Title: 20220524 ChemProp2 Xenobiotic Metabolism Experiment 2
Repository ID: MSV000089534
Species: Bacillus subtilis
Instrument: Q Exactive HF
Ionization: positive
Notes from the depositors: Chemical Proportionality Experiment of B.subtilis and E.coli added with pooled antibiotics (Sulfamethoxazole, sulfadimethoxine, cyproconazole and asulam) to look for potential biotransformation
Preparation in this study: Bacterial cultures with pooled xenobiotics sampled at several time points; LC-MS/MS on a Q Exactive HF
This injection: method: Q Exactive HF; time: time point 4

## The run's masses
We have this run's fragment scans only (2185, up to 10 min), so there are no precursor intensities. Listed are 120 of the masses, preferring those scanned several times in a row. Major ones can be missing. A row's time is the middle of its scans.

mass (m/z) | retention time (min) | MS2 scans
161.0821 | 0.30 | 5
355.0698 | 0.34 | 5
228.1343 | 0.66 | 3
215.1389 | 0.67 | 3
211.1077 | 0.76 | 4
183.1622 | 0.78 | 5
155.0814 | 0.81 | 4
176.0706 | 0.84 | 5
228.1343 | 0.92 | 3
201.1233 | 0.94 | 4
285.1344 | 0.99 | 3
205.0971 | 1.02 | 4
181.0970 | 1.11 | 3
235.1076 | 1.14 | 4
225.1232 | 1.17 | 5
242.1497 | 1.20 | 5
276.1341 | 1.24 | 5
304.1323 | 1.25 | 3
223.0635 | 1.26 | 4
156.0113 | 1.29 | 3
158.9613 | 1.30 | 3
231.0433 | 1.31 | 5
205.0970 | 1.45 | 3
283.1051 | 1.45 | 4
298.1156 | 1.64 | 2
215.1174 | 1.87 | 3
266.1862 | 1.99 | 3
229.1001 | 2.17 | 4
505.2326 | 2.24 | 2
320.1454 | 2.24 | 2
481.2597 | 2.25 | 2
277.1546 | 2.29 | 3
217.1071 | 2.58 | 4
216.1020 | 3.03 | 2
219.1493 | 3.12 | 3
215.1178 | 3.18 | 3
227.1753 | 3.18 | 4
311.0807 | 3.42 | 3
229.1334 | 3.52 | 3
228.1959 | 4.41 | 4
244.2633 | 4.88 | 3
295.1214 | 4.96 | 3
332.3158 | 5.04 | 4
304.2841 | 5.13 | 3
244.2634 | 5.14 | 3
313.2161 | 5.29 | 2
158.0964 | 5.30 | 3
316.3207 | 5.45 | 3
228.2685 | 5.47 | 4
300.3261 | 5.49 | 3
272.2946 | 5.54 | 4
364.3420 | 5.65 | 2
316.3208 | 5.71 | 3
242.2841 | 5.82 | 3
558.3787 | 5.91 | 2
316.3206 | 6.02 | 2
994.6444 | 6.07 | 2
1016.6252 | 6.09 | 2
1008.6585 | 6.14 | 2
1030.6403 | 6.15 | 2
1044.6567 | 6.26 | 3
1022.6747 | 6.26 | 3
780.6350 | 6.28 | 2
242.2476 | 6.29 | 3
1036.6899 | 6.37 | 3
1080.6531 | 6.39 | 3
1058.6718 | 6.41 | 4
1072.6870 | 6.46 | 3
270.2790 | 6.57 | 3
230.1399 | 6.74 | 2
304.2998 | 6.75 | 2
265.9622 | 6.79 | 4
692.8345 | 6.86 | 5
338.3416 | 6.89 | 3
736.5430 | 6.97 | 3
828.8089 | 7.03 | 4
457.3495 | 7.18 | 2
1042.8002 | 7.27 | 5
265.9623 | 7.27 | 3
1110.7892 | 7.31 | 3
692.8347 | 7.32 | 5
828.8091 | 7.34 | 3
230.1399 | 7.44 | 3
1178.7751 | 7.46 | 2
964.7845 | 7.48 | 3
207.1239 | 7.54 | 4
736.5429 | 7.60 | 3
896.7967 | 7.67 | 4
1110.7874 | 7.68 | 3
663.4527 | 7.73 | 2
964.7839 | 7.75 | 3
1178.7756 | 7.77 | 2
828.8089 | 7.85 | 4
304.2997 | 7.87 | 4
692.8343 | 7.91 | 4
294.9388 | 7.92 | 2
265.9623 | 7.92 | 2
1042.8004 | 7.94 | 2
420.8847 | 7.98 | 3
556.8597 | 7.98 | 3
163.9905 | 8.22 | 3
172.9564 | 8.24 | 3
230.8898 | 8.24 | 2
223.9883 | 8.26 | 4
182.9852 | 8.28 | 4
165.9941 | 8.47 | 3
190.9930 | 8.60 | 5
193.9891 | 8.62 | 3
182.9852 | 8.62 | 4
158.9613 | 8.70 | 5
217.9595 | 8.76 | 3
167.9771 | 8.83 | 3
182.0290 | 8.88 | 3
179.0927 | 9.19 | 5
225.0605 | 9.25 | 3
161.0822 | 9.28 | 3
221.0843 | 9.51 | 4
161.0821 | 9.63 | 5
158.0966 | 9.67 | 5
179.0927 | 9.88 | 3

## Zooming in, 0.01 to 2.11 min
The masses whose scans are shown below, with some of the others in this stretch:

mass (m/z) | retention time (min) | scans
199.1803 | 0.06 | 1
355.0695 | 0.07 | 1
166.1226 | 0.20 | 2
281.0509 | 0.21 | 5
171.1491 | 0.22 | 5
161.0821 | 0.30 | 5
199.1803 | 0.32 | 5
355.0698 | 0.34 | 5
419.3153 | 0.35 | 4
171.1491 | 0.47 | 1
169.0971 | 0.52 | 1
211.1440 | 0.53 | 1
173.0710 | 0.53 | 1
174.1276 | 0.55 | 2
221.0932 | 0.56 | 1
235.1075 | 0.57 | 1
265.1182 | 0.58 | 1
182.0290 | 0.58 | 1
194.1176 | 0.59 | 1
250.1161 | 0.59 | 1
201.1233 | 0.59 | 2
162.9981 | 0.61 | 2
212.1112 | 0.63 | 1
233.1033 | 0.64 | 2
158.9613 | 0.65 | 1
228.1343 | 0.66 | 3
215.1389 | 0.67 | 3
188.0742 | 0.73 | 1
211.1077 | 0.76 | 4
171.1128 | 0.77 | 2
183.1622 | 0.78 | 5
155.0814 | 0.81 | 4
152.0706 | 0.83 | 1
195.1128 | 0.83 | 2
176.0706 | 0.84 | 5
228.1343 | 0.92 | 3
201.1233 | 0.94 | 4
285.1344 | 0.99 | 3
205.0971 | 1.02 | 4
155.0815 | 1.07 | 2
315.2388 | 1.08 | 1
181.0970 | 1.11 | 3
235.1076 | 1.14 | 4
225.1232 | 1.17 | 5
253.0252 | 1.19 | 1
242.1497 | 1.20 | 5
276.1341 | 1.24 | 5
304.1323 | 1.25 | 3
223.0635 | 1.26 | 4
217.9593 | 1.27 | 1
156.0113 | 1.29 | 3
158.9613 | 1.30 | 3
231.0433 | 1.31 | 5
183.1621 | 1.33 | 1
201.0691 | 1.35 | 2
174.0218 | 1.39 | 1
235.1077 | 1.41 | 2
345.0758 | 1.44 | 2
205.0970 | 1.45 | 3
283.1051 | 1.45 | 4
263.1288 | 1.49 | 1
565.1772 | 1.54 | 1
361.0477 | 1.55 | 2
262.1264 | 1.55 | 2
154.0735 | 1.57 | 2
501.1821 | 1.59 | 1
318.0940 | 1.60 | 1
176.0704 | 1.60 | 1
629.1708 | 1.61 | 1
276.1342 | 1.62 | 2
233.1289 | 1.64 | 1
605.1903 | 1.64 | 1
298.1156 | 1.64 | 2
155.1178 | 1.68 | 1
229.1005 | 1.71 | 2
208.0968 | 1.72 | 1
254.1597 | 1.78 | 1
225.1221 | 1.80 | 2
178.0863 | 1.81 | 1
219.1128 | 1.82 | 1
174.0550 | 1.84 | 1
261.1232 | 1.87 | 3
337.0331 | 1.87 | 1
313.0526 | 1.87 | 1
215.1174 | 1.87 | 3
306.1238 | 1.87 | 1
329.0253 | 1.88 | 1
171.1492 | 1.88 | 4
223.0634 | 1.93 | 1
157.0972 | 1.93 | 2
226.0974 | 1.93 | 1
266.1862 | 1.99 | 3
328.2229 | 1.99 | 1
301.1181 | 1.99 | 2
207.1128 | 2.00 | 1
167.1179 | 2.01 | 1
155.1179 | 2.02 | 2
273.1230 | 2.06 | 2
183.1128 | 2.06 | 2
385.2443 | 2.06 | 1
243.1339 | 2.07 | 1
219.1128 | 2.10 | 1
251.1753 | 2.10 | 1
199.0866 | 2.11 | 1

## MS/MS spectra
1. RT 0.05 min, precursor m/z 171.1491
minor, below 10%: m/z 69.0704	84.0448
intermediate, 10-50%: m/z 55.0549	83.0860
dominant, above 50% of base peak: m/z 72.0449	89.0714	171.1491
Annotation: Likely formula C9H18N2O ([M+H]+, ion C9H19N2O+).
Possible structures for C9H18N2O [M+H]+ (probability): 0.28 3-Cyclohexyl-1,1-dimethylurea, CN(C)C(=O)NC1CCCCC1 | 0.72 not listed
Peaks: 171.1491 C9H19N2O+ precursor | 89.0714 C3H9N2O+ (loss of C6H10) | 84.0448 C4H6NO+ (loss of C5H13N) | 83.0860 C6H11+ (loss of C3H8N2O) | 72.0449 C3H6NO+ (loss of C6H13N) | 55.0549 C4H7+

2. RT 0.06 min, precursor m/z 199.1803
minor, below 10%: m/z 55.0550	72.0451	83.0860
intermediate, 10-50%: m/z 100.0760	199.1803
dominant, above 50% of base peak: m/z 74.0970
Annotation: Likely formula C11H22N2O ([M+H]+, ion C11H23N2O+).
Possible structures for C11H22N2O [M+H]+ (probability): 0.20 3-cyclohexyl-1,1-diethylurea, CCN(CC)C(=O)NC1CCCCC1 | 0.80 not listed
Peaks: 199.1803 C11H23N2O+ precursor | 100.0760 C5H10NO+ (loss of C6H13N) | 83.0860 C6H11+ | 74.0970 C4H12N+ | 72.0451 C3H6NO+

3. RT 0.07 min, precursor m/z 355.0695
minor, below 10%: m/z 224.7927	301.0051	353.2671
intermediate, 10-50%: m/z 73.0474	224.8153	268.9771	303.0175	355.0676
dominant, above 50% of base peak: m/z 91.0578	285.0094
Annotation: Likely siloxane background ion.

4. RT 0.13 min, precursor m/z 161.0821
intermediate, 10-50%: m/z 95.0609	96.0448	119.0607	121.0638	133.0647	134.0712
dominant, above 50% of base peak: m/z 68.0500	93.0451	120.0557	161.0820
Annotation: Ion formula C8H9N4+; adduct and structure open.
Peaks: 161.0820 C8H9N4+ precursor | 134.0712 C7H8N3+ (loss of HCN) | 121.0638 C6H7N3+• | 120.0557 C6H6N3+ (loss of C2H3N) | 119.0607 C7H7N2+ (loss of CH2N2) | 95.0609 C5H7N2+ (loss of C3H2N2) | 93.0451 C5H5N2+ (loss of C3H4N2) | 68.0500 C4H6N+ (loss of C4H3N3)

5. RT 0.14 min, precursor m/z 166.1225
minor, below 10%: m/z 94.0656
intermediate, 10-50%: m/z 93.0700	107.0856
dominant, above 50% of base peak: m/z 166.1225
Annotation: Ion formula C10H16NO+; adduct and structure open.
Peaks: 166.1225 C10H16NO+ precursor | 107.0856 C8H11+ (loss of C2H5NO) | 94.0656 C6H8N+ (loss of C4H8O) | 93.0700 C7H9+ (loss of C3H7NO)

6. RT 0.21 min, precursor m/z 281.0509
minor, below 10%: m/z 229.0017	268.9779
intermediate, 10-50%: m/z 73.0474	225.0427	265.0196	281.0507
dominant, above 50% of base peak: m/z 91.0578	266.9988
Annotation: Likely siloxane background ion.

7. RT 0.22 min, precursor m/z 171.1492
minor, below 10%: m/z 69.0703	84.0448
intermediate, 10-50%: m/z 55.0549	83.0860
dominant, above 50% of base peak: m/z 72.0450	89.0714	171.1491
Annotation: Likely formula C9H18N2O ([M+H]+, ion C9H19N2O+).
Possible structures for C9H18N2O [M+H]+ (probability): 0.28 3-Cyclohexyl-1,1-dimethylurea, CN(C)C(=O)NC1CCCCC1 | 0.72 not listed
Peaks: 171.1491 C9H19N2O+ precursor | 89.0714 C3H9N2O+ (loss of C6H10) | 83.0860 C6H11+ (loss of C3H8N2O) | 72.0450 C3H6NO+ (loss of C6H13N) | 55.0549 C4H7+

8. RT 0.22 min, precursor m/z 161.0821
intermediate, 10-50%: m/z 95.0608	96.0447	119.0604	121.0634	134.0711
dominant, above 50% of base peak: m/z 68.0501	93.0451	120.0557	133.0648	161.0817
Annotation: Ion formula C8H9N4+; adduct and structure open.
Peaks: 161.0817 C8H9N4+ precursor | 121.0634 C6H7N3+• | 120.0557 C6H6N3+ (loss of C2H3N) | 119.0604 C7H7N2+ (loss of CH2N2) | 95.0608 C5H7N2+ (loss of C3H2N2) | 93.0451 C5H5N2+ (loss of C3H4N2) | 68.0501 C4H6N+ (loss of C4H3N3)

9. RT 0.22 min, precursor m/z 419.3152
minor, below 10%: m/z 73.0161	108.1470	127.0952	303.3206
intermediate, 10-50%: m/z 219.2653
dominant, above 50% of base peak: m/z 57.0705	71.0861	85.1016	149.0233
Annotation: Likely formula C26H42O4 ([M+H]+, ion C26H43O4+). Class: Benzene and substituted derivatives.
Peaks: 149.0233 C8H5O3+ | 85.1016 C6H13+ | 71.0861 C5H11+ | 57.0705 C4H9+

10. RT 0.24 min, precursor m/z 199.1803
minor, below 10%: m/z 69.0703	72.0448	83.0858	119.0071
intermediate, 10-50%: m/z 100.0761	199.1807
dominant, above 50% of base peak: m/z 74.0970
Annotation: Likely formula C11H22N2O ([M+H]+, ion C11H23N2O+).
Possible structures for C11H22N2O [M+H]+ (probability): 0.20 3-cyclohexyl-1,1-diethylurea, CCN(CC)C(=O)NC1CCCCC1 | 0.80 not listed
Peaks: 199.1807 C11H23N2O+ precursor | 100.0761 C5H10NO+ (loss of C6H13N) | 83.0858 C6H11+ | 74.0970 C4H12N+ | 72.0448 C3H6NO+ | 69.0703 C5H9+

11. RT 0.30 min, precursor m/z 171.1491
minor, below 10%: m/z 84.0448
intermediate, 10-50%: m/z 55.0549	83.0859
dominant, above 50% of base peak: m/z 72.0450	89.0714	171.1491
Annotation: Likely formula C9H18N2O ([M+H]+, ion C9H19N2O+).
Possible structures for C9H18N2O [M+H]+ (probability): 0.28 3-Cyclohexyl-1,1-dimethylurea, CN(C)C(=O)NC1CCCCC1 | 0.72 not listed
Peaks: 171.1491 C9H19N2O+ precursor | 89.0714 C3H9N2O+ (loss of C6H10) | 83.0859 C6H11+ (loss of C3H8N2O) | 72.0450 C3H6NO+ (loss of C6H13N) | 55.0549 C4H7+

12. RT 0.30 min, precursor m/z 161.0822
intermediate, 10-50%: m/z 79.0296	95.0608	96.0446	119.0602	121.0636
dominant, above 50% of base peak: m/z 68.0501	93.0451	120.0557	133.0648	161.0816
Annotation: Ion formula C8H9N4+; adduct and structure open.
Peaks: 161.0816 C8H9N4+ precursor | 121.0636 C6H7N3+• | 120.0557 C6H6N3+ (loss of C2H3N) | 119.0602 C7H7N2+ (loss of CH2N2) | 95.0608 C5H7N2+ (loss of C3H2N2) | 93.0451 C5H5N2+ (loss of C3H4N2) | 79.0296 C4H3N2+ (loss of C4H6N2) | 68.0501 C4H6N+ (loss of C4H3N3)

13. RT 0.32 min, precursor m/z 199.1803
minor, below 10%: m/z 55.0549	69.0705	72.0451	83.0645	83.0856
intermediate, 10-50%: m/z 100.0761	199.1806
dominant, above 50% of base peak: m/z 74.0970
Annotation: Likely formula C11H22N2O ([M+H]+, ion C11H23N2O+).
Possible structures for C11H22N2O [M+H]+ (probability): 0.20 3-cyclohexyl-1,1-diethylurea, CCN(CC)C(=O)NC1CCCCC1 | 0.80 not listed
Peaks: 199.1806 C11H23N2O+ precursor | 100.0761 C5H10NO+ (loss of C6H13N) | 83.0856 C6H11+ | 74.0970 C4H12N+ | 72.0451 C3H6NO+

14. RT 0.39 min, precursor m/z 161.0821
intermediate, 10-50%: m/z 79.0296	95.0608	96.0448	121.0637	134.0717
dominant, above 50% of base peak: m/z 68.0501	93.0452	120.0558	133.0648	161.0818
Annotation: Ion formula C8H9N4+; adduct and structure open.
Peaks: 161.0818 C8H9N4+ precursor | 134.0717 C7H8N3+ (loss of HCN) | 121.0637 C6H7N3+• | 120.0558 C6H6N3+ (loss of C2H3N) | 95.0608 C5H7N2+ (loss of C3H2N2) | 93.0452 C5H5N2+ (loss of C3H4N2) | 79.0296 C4H3N2+ (loss of C4H6N2) | 68.0501 C4H6N+ (loss of C4H3N3)

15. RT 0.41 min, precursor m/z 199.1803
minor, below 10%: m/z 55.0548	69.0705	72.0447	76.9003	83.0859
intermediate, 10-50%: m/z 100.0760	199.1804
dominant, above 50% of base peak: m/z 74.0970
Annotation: Likely formula C11H22N2O ([M+H]+, ion C11H23N2O+).
Possible structures for C11H22N2O [M+H]+ (probability): 0.20 3-cyclohexyl-1,1-diethylurea, CCN(CC)C(=O)NC1CCCCC1 | 0.80 not listed
Peaks: 199.1804 C11H23N2O+ precursor | 100.0760 C5H10NO+ (loss of C6H13N) | 83.0859 C6H11+ | 74.0970 C4H12N+ | 72.0447 C3H6NO+

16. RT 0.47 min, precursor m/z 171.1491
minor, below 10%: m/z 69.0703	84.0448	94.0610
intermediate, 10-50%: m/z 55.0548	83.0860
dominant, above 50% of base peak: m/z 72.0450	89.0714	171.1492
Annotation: Likely formula C9H18N2O ([M+H]+, ion C9H19N2O+).
Possible structures for C9H18N2O [M+H]+ (probability): 0.28 3-Cyclohexyl-1,1-dimethylurea, CN(C)C(=O)NC1CCCCC1 | 0.72 not listed
Peaks: 171.1492 C9H19N2O+ precursor | 89.0714 C3H9N2O+ (loss of C6H10) | 83.0860 C6H11+ (loss of C3H8N2O) | 72.0450 C3H6NO+ (loss of C6H13N) | 55.0548 C4H7+

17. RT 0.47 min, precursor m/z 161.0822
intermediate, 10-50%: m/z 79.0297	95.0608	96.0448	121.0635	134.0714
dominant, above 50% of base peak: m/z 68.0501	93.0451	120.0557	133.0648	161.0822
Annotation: Ion formula C8H9N4+; adduct and structure open.
Peaks: 161.0822 C8H9N4+ precursor | 134.0714 C7H8N3+ (loss of HCN) | 121.0635 C6H7N3+• | 120.0557 C6H6N3+ (loss of C2H3N) | 95.0608 C5H7N2+ (loss of C3H2N2) | 93.0451 C5H5N2+ (loss of C3H4N2) | 79.0297 C4H3N2+ (loss of C4H6N2) | 68.0501 C4H6N+ (loss of C4H3N3)

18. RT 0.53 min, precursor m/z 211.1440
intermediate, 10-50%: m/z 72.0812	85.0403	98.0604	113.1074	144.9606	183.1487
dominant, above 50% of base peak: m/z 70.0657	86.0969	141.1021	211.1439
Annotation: Likely formula C11H18N2O2 ([M+H]+, ion C11H19N2O2+).
Possible structures for C11H18N2O2 [M+H]+ (probability): 0.22 Cyclo(proline-leucine), CC(C)CC1NC(=O)C2CCCN2C1=O | 0.78 not listed
Peaks: 211.1439 C11H19N2O2+ precursor | 183.1487 C10H19N2O+ (loss of CO) | 141.1021 C7H13N2O+ (loss of C4H6O) | 113.1074 C6H13N2+ (loss of C5H6O2) | 98.0604 C5H8NO+ | 86.0969 C5H12N+ | 85.0403 C3H5N2O+ | 72.0812 C4H10N+ | 70.0657 C4H8N+

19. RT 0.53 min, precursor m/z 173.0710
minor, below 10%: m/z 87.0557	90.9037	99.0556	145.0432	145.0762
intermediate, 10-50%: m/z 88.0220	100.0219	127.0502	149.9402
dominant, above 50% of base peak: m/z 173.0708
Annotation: Neutral losses: CO to 145.0762. By mass alone: 145.0762 C9H9N2+. No confident formula. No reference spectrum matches.

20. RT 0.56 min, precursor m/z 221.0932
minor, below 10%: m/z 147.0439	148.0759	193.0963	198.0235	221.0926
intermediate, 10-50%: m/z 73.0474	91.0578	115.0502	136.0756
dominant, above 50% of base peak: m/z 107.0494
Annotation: By mass alone: 136.0756 C8H10NO+, 115.0502 C4H7N2O2+, 107.0494 C7H7O+. No confident formula. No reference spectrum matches.

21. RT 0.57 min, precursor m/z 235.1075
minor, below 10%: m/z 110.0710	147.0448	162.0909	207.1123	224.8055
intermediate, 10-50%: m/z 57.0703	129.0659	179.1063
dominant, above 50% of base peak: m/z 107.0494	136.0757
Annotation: Tentatively cyclo(L-Tyr-Ala), CC1NC(=O)C(Cc2ccc(O)cc2)NC1=O or a related isomer (C12H14N2O3, [M+H]+). Class: Carboxylic acids and derivatives.
Peaks: 207.1123 C11H15N2O2+ (loss of CO) | 179.1063 C11H15O2+ (loss of CN2O) | 162.0909 C10H12NO+ (loss of C2H3NO2) | 147.0448 C9H7O2+ (loss of C3H8N2O) | 136.0757 C8H10NO+ (loss of C4H5NO2) | 129.0659 C5H9N2O2+ | 107.0494 C7H7O+ | 57.0703 C4H9+

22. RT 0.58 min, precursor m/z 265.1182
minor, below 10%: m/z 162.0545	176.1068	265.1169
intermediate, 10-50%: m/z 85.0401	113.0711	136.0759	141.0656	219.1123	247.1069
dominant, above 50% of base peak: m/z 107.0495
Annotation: Tentatively CC(O)C1NC(=O)C(Cc2ccc(O)cc2)NC1=O or a related isomer (C13H16N2O4, [M+H]+).
Peaks: 265.1169 C13H17N2O4+ precursor | 219.1123 C12H15N2O2+ (loss of CH2O2) | 176.1068 C11H14NO+ (loss of C2H3NO3) | 162.0545 C9H8NO2+ | 141.0656 C6H9N2O2+ | 136.0759 C8H10NO+ | 113.0711 C5H9N2O+ | 107.0495 C7H7O+ | 85.0401 C3H5N2O+

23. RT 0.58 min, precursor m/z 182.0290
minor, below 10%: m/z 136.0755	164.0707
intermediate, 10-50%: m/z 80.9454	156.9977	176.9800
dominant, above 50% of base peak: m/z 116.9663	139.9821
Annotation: Likely inorganic or metal-containing ion.

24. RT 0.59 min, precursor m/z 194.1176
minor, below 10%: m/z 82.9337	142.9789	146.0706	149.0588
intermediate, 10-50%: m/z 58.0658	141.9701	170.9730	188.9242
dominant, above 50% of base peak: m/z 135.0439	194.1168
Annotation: Likely formula C11H15NO2 ([M+H]+, ion C11H16NO2+). This scan alone may not settle the call.
Peaks: 194.1168 C11H16NO2+ precursor | 135.0439 C8H7O2+ (loss of C3H9N) | 58.0658 C3H8N+

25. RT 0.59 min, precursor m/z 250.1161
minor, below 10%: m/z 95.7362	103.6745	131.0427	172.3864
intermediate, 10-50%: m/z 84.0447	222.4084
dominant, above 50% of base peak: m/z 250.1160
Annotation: Ion formula C10H17N3NaO3+; adduct and structure open. Another ion of the same compound would help confirm this.

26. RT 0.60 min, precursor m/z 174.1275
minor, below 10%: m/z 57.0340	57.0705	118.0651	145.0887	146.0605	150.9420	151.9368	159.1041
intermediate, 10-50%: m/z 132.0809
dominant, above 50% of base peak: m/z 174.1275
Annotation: [M+H]+ of C12H15N, probably 2,2,4-Trimethyl-1,2-dihydroquinoline, CC1=CC(C)(C)Nc2ccccc21.
Possible structures for C12H15N [M+H]+ (probability): 0.74 2,2,4-Trimethyl-1,2-dihydroquinoline, CC1=CC(C)(C)Nc2ccccc21 | 0.26 not listed
Peaks: 174.1275 C12H16N+ precursor | 159.1041 C11H13N+• | 145.0887 C10H11N+• | 132.0809 C9H10N+ (loss of C3H6) | 118.0651 C8H8N+ (loss of C4H8) | 57.0705 C4H9+

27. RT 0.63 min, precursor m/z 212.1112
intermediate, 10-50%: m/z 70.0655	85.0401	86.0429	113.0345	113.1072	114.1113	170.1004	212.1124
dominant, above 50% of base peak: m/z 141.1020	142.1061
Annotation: Ion formula C10H15N2O3+; adduct and structure open. What was isolated is the M+1 isotope of that ion.

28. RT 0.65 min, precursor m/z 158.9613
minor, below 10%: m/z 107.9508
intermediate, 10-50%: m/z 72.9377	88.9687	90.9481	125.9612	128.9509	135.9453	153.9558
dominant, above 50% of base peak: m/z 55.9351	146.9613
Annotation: Likely salt cluster ion.

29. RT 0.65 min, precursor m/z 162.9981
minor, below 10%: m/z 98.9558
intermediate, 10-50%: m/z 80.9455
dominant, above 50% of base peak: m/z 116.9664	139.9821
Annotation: Likely inorganic or metal-containing ion.

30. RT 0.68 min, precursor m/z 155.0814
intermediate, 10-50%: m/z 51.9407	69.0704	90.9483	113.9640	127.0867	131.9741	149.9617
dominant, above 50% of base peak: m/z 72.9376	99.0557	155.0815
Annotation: Ion formula probably C7H11N2O2+. Much of the strong signal is not assigned to this ion.

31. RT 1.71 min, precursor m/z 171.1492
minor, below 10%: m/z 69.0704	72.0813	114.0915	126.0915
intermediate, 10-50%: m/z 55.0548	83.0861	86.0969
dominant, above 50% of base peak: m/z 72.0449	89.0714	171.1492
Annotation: Likely formula C9H18N2O ([M+H]+, ion C9H19N2O+).
Possible structures for C9H18N2O [M+H]+ (probability): 0.38 3-Cyclohexyl-1,1-dimethylurea, CN(C)C(=O)NC1CCCCC1 | 0.62 not listed
Peaks: 171.1492 C9H19N2O+ precursor | 126.0915 C7H12NO+ (loss of C2H7N) | 114.0915 C6H12NO+ (loss of C3H7N) | 89.0714 C3H9N2O+ (loss of C6H10) | 86.0969 C5H12N+ (loss of C4H7NO) | 83.0861 C6H11+ (loss of C3H8N2O) | 72.0813 C4H10N+ (loss of C5H9NO) | 72.0449 C3H6NO+ (loss of C6H13N) | 69.0704 C5H9+ | 55.0548 C4H7+

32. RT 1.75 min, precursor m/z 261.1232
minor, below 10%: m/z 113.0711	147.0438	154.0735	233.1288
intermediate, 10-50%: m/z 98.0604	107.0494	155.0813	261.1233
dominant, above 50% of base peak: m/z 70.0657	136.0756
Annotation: C14H16N2O3, seen as [M+H]+. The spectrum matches cyclo(tyrosyl-prolyl), c1cc(O)ccc1CC1N=C(O)C2CCCN2C1=O (MSI level 2).
Peaks: 261.1233 C14H17N2O3+ precursor | 233.1288 C13H17N2O2+ (loss of CO) | 155.0813 C7H11N2O2+ | 147.0438 C9H7O2+ | 136.0756 C8H10NO+ tyrosine immonium | 113.0711 C5H9N2O+ | 107.0494 C7H7O+ hydroxybenzyl | 98.0604 C5H8NO+ | 70.0657 C4H8N+ pyrrolinium (proline/pyrrolidine immonium)

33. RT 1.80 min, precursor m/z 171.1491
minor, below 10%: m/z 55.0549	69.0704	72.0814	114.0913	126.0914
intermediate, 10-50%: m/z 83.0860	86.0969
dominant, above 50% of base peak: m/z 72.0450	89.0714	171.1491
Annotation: Likely formula C9H18N2O ([M+H]+, ion C9H19N2O+).
Possible structures for C9H18N2O [M+H]+ (probability): 0.38 3-Cyclohexyl-1,1-dimethylurea, CN(C)C(=O)NC1CCCCC1 | 0.62 not listed
Peaks: 171.1491 C9H19N2O+ precursor | 126.0914 C7H12NO+ (loss of C2H7N) | 114.0913 C6H12NO+ (loss of C3H7N) | 89.0714 C3H9N2O+ (loss of C6H10) | 86.0969 C5H12N+ (loss of C4H7NO) | 83.0860 C6H11+ (loss of C3H8N2O) | 72.0814 C4H10N+ (loss of C5H9NO) | 72.0450 C3H6NO+ (loss of C6H13N) | 69.0704 C5H9+ | 55.0549 C4H7+

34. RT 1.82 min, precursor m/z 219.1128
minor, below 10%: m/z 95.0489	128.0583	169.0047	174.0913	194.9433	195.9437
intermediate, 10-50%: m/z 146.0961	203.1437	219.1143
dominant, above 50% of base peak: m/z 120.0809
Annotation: Ion formula C12H15N2O2+; adduct and structure open. Class: Carboxylic acids and derivatives.
Possible structures for C12H14N2O2 [M+H]+ (probability): 0.46 Cyclo(L-Phe-Ala), CC1NC(=O)C(Cc2ccccc2)NC1=O | 0.54 not listed
Peaks: 219.1143 C12H15N2O2+ precursor | 174.0913 C11H12NO+ (loss of CH3NO) | 146.0961 C10H12N+ (loss of C2H3NO2) | 120.0809 C8H10N+ (loss of C4H5NO2) | 95.0489 C6H7O+

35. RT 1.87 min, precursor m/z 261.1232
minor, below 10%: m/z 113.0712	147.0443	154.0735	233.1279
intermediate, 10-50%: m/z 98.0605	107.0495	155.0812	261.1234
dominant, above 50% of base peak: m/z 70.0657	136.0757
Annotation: cyclo(tyrosyl-prolyl), C14H16N2O3, [M+H]+, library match (level 2). SMILES C(c1ccc(O)cc1)C1N=C(O)C2CCCN2C1=O.
Peaks: 261.1234 C14H17N2O3+ precursor | 233.1279 C13H17N2O2+ (loss of CO) | 155.0812 C7H11N2O2+ | 147.0443 C9H7O2+ | 136.0757 C8H10NO+ tyrosine immonium | 113.0712 C5H9N2O+ | 107.0495 C7H7O+ hydroxybenzyl | 98.0605 C5H8NO+ | 70.0657 C4H8N+ pyrrolinium (proline/pyrrolidine immonium)

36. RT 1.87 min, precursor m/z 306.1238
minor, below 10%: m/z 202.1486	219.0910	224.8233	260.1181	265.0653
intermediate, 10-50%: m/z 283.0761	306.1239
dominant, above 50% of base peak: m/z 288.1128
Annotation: Likely formula C18H15N3O2 ([M+H]+, ion C18H16N3O2+).
Peaks: 306.1239 C18H16N3O2+ precursor | 288.1128 C18H14N3O+ (loss of H2O) | 260.1181 C17H14N3+ (loss of CH2O2) | 219.0910 C15H11N2+ (loss of C3H5NO2)

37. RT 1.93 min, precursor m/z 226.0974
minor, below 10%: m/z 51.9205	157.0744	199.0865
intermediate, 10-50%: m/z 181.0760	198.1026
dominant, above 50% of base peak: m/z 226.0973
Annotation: Likely formula C13H11N3O ([M+H]+, ion C13H12N3O+).
Peaks: 226.0973 C13H12N3O+ precursor | 199.0865 C12H11N2O+ (loss of HCN) | 198.1026 C12H12N3+ (loss of CO) | 181.0760 C12H9N2+ (loss of CH3NO)

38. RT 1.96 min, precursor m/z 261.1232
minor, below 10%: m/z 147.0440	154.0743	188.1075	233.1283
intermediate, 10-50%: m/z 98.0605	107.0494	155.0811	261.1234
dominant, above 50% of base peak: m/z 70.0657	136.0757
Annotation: [M+H]+, C14H16N2O3, O=C1C(Cc2ccc(O)cc2)N=C(O)C2CCCN12, cyclo(tyrosyl-prolyl) [level 2].
Peaks: 261.1234 C14H17N2O3+ precursor | 233.1283 C13H17N2O2+ (loss of CO) | 188.1075 C12H14NO+ (loss of C2H3NO2) | 155.0811 C7H11N2O2+ | 147.0440 C9H7O2+ | 136.0757 C8H10NO+ tyrosine immonium | 107.0494 C7H7O+ hydroxybenzyl | 98.0605 C5H8NO+ | 70.0657 C4H8N+ pyrrolinium (proline/pyrrolidine immonium)

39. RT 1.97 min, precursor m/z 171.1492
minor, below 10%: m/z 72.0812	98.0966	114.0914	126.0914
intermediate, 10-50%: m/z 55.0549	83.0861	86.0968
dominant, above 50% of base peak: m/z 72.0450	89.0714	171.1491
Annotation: Likely formula C9H18N2O ([M+H]+, ion C9H19N2O+).
Possible structures for C9H18N2O [M+H]+ (probability): 0.38 3-Cyclohexyl-1,1-dimethylurea, CN(C)C(=O)NC1CCCCC1 | 0.62 not listed
Peaks: 171.1491 C9H19N2O+ precursor | 126.0914 C7H12NO+ (loss of C2H7N) | 114.0914 C6H12NO+ (loss of C3H7N) | 98.0966 C6H12N+ (loss of C3H7NO) | 89.0714 C3H9N2O+ (loss of C6H10) | 86.0968 C5H12N+ (loss of C4H7NO) | 83.0861 C6H11+ (loss of C3H8N2O) | 72.0812 C4H10N+ (loss of C5H9NO) | 72.0450 C3H6NO+ (loss of C6H13N) | 55.0549 C4H7+

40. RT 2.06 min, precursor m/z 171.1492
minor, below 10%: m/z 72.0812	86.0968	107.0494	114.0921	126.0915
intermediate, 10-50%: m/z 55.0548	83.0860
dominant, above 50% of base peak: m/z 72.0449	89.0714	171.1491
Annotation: Likely formula C9H18N2O ([M+H]+, ion C9H19N2O+).
Possible structures for C9H18N2O [M+H]+ (probability): 0.38 3-Cyclohexyl-1,1-dimethylurea, CN(C)C(=O)NC1CCCCC1 | 0.62 not listed
Peaks: 171.1491 C9H19N2O+ precursor | 126.0915 C7H12NO+ (loss of C2H7N) | 114.0921 C6H12NO+ (loss of C3H7N) | 89.0714 C3H9N2O+ (loss of C6H10) | 86.0968 C5H12N+ (loss of C4H7NO) | 83.0860 C6H11+ (loss of C3H8N2O) | 72.0812 C4H10N+ (loss of C5H9NO) | 72.0449 C3H6NO+ (loss of C6H13N) | 55.0548 C4H7+

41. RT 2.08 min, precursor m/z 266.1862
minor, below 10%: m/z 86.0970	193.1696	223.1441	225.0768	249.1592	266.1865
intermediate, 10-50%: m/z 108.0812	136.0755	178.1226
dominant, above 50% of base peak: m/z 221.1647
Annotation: Ion formula probably C14H24N3O2+.
Peaks: 266.1865 C14H24N3O2+ precursor | 249.1592 C14H21N2O2+ (loss of NH3) | 223.1441 C12H19N2O2+ (loss of C2H5N) | 221.1647 C13H21N2O+ (loss of CH3NO) | 193.1696 C12H21N2+ (loss of C2H3NO2) | 178.1226 C11H16NO+ (loss of C3H8N2O) | 136.0755 C8H10NO+ | 108.0812 C7H10N+ | 86.0970 C5H12N+

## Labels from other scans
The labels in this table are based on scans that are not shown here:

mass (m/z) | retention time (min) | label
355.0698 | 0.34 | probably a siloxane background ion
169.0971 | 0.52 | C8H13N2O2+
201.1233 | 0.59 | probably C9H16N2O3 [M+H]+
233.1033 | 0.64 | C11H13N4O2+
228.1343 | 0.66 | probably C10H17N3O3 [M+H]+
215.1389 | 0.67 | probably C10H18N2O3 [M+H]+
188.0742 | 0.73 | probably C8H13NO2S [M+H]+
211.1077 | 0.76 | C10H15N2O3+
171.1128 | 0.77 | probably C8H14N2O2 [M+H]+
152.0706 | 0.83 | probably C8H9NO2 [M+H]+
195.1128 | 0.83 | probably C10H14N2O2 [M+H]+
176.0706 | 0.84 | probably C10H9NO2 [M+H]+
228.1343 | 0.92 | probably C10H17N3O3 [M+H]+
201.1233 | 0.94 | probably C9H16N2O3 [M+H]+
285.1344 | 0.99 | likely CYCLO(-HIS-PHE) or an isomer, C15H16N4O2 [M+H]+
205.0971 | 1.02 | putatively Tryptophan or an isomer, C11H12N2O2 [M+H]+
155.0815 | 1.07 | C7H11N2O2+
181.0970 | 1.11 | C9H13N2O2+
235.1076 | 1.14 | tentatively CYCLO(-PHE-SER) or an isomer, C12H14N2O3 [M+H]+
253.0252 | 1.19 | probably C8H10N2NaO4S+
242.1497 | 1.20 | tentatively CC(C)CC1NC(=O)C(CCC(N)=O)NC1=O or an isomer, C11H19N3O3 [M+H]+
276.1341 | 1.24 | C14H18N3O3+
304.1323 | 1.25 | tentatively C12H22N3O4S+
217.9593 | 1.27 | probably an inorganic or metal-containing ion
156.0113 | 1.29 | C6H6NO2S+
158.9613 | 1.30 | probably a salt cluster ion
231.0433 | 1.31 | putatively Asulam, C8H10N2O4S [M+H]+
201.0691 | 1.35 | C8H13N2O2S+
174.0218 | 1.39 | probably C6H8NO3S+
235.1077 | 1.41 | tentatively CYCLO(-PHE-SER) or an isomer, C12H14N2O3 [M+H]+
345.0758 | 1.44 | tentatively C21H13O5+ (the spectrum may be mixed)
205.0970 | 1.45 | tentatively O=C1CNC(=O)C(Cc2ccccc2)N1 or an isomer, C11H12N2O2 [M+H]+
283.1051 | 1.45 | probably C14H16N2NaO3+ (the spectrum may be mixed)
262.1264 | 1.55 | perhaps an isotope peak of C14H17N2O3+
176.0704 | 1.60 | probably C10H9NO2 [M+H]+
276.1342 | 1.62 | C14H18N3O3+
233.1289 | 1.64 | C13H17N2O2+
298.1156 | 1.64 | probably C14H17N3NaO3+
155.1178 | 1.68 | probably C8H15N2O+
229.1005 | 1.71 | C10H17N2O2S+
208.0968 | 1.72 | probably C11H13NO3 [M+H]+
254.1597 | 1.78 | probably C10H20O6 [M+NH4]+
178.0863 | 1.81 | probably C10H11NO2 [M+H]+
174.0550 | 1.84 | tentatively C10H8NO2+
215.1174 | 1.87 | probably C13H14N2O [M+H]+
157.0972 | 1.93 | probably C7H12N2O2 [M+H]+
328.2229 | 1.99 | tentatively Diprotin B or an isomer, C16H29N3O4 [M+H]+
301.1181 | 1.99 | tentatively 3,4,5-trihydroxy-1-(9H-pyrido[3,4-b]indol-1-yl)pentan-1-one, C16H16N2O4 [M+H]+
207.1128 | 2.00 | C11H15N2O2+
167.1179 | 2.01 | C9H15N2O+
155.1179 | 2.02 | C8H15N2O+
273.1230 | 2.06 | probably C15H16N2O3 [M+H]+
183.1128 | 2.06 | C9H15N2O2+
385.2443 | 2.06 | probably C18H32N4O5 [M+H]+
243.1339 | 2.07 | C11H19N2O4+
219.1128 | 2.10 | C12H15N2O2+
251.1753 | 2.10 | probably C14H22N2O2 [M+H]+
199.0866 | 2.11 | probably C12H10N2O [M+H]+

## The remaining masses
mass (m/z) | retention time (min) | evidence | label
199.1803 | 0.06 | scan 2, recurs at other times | probably C11H22N2O [M+H]+ (perhaps background, or a peak's tail)
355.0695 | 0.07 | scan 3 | probably a siloxane background ion
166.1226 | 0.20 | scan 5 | C10H16NO+
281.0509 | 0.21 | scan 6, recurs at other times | probably a siloxane background ion (perhaps background, or a peak's tail)
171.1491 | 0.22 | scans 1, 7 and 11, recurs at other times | probably C9H18N2O [M+H]+ (perhaps background, or a peak's tail)
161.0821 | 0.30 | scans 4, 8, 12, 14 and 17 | C8H9N4+
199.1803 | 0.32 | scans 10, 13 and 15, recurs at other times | probably C11H22N2O [M+H]+ (perhaps background, or a peak's tail)
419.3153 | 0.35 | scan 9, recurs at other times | probably C26H42O4 [M+H]+ (perhaps background, or a peak's tail)
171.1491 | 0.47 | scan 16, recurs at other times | probably C9H18N2O [M+H]+ (perhaps background, or a peak's tail)
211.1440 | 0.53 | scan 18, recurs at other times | probably C11H18N2O2 [M+H]+ (perhaps background, or a peak's tail)
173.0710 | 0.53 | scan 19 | not assigned
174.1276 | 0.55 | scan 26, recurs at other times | likely 2,2,4-Trimethyl-1,2-dihydroquinoline, C12H15N [M+H]+, usually a lab contaminant (perhaps background, or a peak's tail)
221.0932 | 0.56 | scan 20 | not assigned
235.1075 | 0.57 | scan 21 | tentatively cyclo(L-Tyr-Ala) or an isomer, C12H14N2O3 [M+H]+
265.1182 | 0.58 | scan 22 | tentatively CC(O)C1NC(=O)C(Cc2ccc(O)cc2)NC1=O or an isomer, C13H16N2O4 [M+H]+
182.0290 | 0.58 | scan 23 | probably an inorganic or metal-containing ion
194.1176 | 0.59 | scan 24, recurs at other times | probably C11H15NO2 [M+H]+ (perhaps background, or a peak's tail)
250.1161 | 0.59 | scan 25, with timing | probably [M+Na]+ of the molecule that gives 228.1343 (C10H17N3O3)
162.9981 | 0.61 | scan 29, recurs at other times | probably an inorganic or metal-containing ion (perhaps background, or a peak's tail)
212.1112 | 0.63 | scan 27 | perhaps an isotope peak of C10H15N2O3+
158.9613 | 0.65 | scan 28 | probably a salt cluster ion
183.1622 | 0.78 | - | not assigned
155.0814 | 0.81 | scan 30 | tentatively C7H11N2O2+ (the spectrum may be mixed)
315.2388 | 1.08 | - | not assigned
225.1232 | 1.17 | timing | probably [M+H-NH3]+ of the molecule that gives 242.1497 (tentatively CC(C)CC1NC(=O)C(CCC(N)=O)NC1=O or an isomer)
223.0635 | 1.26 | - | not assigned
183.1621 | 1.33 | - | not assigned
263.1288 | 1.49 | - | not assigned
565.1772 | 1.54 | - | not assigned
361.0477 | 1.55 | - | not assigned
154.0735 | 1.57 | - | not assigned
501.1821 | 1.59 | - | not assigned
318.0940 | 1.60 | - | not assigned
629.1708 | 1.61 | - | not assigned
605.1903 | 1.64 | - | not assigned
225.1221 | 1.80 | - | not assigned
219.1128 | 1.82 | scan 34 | C12H15N2O2+
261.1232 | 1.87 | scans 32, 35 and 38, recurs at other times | putatively cyclo(tyrosyl-prolyl), C14H16N2O3 [M+H]+ (perhaps background, or a peak's tail)
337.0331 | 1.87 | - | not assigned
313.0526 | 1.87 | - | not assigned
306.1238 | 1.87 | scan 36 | probably C18H15N3O2 [M+H]+
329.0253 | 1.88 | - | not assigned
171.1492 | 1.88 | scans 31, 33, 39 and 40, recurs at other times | probably C9H18N2O [M+H]+ (perhaps background, or a peak's tail)
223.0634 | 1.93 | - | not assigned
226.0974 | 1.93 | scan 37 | probably C13H11N3O [M+H]+
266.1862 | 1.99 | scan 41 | tentatively C14H24N3O2+

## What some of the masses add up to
- At 0.66 min, 2 masses probably come from one molecule, C10H17N3O3: 228.1343 [M+H]+ and 250.1161 [M+Na]+.
- At 1.20 min, 2 masses probably come from one molecule, tentatively CC(C)CC1NC(=O)C(CCC(N)=O)NC1=O or an isomer (C11H19N3O3): 242.1497 [M+H]+ and 225.1232 [M+H-NH3]+.